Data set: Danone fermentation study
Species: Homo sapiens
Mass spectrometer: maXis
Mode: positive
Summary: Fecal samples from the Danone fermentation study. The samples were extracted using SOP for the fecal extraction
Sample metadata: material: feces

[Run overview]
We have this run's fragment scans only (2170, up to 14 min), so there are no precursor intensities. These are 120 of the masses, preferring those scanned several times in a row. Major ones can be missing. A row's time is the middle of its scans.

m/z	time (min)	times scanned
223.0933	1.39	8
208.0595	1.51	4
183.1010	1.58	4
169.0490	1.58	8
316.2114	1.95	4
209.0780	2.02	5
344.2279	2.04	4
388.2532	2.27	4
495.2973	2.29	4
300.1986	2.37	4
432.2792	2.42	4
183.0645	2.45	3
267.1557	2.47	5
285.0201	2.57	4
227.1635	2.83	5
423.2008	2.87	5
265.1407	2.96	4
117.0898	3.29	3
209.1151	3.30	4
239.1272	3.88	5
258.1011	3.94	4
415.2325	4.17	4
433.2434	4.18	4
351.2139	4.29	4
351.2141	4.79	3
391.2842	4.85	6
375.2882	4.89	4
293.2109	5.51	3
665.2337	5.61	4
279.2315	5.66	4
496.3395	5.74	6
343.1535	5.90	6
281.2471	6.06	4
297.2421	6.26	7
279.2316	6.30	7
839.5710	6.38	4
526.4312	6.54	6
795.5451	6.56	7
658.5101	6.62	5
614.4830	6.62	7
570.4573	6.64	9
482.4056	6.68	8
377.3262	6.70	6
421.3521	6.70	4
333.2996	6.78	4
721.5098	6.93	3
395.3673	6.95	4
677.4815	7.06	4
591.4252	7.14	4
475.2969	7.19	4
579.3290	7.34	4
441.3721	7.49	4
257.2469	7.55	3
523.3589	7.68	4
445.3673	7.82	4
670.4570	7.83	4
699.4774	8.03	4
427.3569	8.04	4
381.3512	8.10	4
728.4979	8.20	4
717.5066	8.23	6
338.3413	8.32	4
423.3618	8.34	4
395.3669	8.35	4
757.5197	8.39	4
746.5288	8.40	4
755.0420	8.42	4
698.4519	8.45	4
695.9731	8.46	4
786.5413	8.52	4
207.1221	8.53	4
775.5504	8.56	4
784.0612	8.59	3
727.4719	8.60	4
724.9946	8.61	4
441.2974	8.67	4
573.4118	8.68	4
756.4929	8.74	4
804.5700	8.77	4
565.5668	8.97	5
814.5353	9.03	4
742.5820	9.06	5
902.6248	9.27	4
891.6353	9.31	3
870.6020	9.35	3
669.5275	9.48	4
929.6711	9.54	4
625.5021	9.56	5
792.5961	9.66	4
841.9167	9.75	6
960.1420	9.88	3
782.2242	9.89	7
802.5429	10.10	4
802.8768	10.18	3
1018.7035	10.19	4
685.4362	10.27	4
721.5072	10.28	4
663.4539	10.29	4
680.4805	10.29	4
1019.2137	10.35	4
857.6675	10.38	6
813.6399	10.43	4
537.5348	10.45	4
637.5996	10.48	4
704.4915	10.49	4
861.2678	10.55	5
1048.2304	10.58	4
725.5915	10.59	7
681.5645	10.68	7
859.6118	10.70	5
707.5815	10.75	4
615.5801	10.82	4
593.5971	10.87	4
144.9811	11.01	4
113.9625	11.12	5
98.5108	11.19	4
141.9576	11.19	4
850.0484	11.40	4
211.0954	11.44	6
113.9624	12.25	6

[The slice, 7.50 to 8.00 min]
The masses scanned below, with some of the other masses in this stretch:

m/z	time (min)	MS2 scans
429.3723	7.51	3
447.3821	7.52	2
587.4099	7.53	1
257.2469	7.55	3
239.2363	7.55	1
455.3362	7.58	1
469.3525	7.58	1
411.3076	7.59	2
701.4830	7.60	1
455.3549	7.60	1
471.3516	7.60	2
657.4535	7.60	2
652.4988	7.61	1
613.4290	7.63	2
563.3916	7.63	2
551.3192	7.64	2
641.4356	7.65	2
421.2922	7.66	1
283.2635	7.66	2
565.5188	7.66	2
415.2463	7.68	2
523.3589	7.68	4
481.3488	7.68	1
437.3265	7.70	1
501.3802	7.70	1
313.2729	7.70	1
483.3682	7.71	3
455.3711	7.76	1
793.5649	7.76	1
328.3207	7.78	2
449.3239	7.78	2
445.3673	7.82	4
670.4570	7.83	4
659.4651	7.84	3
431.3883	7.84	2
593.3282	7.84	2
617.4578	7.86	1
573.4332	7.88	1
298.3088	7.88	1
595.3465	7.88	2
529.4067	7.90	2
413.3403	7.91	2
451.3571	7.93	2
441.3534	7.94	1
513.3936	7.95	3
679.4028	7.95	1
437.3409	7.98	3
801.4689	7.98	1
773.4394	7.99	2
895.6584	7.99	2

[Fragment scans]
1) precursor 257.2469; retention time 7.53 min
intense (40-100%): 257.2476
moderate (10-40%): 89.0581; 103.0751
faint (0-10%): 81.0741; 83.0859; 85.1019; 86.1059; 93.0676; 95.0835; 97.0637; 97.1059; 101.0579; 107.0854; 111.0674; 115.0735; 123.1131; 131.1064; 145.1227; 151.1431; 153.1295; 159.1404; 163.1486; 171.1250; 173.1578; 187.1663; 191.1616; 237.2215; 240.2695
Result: Composition C16H33O2+; not identified further.

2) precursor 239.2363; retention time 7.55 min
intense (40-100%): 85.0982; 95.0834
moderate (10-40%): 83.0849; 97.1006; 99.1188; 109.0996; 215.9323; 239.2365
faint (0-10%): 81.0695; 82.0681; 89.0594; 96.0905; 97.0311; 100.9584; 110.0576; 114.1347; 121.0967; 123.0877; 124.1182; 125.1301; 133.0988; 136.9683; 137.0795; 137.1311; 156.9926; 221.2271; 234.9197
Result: Composition C16H31O+; not identified further. A better scan would help confirm this. Much of the strong signal is not assigned to this ion.

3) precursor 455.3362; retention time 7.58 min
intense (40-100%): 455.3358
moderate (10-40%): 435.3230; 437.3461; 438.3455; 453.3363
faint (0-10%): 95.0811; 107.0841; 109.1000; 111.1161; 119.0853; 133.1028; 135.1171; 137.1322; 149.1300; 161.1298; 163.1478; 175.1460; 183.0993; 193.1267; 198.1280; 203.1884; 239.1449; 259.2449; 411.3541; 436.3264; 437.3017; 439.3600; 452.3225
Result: Small ions: 163.1478 C12H19+, 137.1322 C10H17+, 135.1171 C10H15+, 119.0853 C9H11+, 111.1161 C8H15+. No confident formula. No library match.

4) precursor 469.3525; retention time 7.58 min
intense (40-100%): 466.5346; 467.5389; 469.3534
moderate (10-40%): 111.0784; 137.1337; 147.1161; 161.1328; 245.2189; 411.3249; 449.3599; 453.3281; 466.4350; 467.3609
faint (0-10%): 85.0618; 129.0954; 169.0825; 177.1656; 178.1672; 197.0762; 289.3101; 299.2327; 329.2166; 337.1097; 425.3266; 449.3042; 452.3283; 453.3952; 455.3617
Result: Small ions: 161.1328 C12H17+, 147.1161 C11H15+. No confident formula. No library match.

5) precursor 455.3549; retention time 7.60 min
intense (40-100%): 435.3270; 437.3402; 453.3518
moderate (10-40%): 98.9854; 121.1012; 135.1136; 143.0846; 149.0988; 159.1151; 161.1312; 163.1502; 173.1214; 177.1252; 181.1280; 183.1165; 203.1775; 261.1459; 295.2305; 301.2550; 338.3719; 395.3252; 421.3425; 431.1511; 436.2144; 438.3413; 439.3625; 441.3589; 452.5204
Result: Tentative composition C30H47O3+. A better scan would help confirm this.

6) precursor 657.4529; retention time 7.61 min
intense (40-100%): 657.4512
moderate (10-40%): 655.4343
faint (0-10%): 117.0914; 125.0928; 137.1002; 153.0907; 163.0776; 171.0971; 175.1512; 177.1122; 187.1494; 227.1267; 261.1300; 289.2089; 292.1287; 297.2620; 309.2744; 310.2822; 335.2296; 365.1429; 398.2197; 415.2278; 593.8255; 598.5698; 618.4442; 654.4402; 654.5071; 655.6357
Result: Tentative composition C34H66NaO10+. Another ion of the same compound would help confirm this.

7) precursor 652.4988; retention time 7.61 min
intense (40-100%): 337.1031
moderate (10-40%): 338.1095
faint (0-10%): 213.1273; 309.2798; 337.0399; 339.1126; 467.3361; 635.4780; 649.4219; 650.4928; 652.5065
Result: Composition C34H70NO10+; not identified further. A better scan would help confirm this.

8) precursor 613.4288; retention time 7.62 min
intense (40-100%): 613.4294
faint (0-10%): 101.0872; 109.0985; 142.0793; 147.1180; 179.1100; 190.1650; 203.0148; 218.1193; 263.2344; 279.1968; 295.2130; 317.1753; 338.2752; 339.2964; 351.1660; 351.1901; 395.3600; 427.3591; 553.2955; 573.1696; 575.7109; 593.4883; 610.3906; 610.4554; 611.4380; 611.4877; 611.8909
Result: Tentative composition C32H62NaO9+. Another ion of the same compound would help confirm this.

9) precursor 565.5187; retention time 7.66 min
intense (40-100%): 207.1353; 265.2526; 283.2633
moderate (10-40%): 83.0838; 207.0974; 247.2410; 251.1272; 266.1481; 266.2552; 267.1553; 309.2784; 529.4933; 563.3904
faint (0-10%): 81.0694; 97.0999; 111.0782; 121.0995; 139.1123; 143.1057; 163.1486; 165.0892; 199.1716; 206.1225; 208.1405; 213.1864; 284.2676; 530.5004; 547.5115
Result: Composition C36H69O4+; not identified further.

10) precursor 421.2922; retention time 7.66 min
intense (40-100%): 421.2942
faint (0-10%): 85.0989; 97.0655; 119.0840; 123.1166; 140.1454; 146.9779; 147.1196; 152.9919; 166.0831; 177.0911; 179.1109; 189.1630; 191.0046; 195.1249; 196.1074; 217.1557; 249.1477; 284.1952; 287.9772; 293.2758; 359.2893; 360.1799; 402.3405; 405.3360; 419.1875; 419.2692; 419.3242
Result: Composition C23H42NaO5+; not identified further. Another ion of the same compound would help confirm this.

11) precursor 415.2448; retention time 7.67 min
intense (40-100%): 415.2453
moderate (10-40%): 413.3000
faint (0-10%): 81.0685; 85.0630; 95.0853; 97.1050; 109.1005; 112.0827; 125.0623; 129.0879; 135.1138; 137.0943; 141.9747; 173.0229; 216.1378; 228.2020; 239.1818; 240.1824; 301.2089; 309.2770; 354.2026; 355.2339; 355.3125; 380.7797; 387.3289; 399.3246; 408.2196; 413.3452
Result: Small ions: 109.1005 C8H13+, 95.0853 C7H11+. No confident formula. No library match.

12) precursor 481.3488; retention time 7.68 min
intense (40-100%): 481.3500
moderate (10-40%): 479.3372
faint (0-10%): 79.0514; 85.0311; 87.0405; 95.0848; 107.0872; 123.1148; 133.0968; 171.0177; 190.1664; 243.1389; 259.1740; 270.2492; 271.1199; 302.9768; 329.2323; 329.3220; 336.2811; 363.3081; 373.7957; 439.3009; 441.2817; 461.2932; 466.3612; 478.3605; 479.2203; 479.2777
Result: Composition C26H50NaO6+; not identified further. Another ion of the same compound would help confirm this.

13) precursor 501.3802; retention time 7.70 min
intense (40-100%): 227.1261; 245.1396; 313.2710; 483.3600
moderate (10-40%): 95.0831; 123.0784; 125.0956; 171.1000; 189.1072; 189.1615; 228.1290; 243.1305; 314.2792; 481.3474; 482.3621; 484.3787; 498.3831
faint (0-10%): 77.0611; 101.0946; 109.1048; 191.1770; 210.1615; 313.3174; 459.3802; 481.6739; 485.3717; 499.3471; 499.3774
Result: Tentative composition C28H53O7+. Another ion of the same compound would help confirm this.

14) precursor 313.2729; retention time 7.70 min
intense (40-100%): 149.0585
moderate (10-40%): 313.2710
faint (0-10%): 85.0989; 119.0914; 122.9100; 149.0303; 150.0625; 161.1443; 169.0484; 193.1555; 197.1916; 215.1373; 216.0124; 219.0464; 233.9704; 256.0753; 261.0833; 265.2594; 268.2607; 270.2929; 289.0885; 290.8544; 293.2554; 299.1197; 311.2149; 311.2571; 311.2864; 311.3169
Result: Tentative composition C19H37O3+.

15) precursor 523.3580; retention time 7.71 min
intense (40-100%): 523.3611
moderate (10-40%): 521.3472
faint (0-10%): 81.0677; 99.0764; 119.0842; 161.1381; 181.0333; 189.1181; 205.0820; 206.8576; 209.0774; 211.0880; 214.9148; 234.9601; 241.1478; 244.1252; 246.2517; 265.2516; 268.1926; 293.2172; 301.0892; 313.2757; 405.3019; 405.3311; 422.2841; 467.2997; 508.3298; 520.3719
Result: Tentative composition C30H51O7+. A better scan would help confirm this.

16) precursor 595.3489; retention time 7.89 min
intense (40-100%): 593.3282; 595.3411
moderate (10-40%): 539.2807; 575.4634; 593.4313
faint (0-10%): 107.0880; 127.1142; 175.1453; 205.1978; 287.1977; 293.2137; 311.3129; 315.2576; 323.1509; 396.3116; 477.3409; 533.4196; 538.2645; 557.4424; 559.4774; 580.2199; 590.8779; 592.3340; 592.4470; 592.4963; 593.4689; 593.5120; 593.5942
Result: Tentative composition C30H52NaO10+. Another ion of the same compound would help confirm this.

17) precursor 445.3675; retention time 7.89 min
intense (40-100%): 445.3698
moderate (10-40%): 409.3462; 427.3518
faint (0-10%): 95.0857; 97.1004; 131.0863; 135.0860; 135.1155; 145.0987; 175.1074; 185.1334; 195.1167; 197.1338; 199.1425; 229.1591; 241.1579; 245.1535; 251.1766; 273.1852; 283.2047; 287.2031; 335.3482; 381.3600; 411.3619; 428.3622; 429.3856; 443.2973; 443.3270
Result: Neutral losses: 2 H2O to 409.3462. Small ions: 97.1004 C7H13+, 95.0857 C7H11+. No confident formula. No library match.

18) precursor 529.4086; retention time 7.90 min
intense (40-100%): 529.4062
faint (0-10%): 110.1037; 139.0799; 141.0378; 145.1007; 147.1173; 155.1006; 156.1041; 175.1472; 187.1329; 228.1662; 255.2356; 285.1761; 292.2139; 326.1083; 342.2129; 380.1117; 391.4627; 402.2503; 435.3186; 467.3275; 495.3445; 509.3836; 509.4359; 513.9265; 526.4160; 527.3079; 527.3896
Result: Small ions: 147.1173 C11H15+, 145.1007 C11H13+. No confident formula. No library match.

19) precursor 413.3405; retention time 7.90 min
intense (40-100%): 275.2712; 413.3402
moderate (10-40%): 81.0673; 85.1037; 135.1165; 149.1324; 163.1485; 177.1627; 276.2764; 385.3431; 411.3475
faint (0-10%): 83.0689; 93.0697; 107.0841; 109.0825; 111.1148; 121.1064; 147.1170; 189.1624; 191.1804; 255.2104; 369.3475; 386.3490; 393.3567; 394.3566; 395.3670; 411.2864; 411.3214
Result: Tentative composition C28H45O2+. Estimated probability 0.59.
Fragment ions: 413.3402 C28H45O2+ precursor; 385.3431 C27H45O+ loss of CO; 369.3475 C27H45+ loss of CO2; 275.2712 C20H35+; 255.2104 C19H27+; 189.1624 C14H21+; 177.1627 C13H21+; 163.1485 C12H19+; 149.1324 C11H17+; 147.1170 C11H15+; 135.1165 C10H15+; 107.0841 C8H11+; 93.0697 C7H9+

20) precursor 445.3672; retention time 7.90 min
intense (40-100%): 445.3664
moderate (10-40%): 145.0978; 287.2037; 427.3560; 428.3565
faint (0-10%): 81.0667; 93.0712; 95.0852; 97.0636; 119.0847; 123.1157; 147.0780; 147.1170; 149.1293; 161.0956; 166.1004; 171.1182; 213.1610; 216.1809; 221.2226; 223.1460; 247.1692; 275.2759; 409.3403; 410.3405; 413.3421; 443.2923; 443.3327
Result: Composition C29H49O3+; not identified further.

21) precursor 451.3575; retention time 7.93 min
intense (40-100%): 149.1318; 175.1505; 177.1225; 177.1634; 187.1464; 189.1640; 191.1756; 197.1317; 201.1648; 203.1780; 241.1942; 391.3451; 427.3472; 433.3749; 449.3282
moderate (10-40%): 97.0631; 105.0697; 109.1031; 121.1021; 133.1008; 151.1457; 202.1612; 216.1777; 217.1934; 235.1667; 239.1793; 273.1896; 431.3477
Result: Small ions: 149.1318 C11H17+, 133.1008 C10H13+, 105.0697 C8H9+. No confident formula. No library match.

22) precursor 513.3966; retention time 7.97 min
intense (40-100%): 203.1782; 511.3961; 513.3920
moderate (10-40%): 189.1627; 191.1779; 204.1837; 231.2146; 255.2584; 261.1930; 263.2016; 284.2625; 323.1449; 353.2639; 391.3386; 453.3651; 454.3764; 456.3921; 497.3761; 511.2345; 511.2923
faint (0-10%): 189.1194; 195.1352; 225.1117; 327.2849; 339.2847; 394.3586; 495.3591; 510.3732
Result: Composition C33H53O4+; not identified further. A better scan would help confirm this.

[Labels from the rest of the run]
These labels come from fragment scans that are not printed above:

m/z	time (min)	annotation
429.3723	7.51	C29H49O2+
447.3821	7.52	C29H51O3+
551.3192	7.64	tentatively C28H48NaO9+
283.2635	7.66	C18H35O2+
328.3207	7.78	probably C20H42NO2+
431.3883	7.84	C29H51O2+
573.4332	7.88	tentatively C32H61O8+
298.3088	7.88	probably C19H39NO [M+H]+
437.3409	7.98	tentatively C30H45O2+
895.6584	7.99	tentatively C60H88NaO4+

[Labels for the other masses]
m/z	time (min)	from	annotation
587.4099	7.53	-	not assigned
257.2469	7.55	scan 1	probably C16H33O2+
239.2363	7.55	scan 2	probably C16H31O+ (the spectrum may be mixed)
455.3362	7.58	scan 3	not assigned
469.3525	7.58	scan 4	not assigned
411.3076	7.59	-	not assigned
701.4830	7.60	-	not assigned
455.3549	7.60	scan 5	tentatively C30H47O3+
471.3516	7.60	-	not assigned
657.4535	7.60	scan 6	tentatively C34H66NaO10+
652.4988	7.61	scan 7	probably C34H70NO10+
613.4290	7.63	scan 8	tentatively C32H62NaO9+
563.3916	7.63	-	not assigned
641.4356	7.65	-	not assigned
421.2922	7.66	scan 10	probably C23H42NaO5+
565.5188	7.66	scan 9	probably C36H69O4+
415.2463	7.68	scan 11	not assigned
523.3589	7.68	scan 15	tentatively C30H51O7+
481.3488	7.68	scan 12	probably C26H50NaO6+
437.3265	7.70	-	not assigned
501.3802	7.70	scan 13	tentatively C28H53O7+
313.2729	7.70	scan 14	tentatively C19H37O3+
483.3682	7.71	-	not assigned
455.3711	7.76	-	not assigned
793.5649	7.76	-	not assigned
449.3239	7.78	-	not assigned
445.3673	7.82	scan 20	probably C29H49O3+
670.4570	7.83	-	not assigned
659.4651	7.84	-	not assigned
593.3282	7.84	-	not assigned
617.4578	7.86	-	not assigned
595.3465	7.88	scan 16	tentatively C30H52NaO10+
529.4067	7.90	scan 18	not assigned
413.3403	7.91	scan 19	tentatively C28H45O2+
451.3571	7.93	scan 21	not assigned
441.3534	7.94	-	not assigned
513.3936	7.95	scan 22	probably C33H53O4+
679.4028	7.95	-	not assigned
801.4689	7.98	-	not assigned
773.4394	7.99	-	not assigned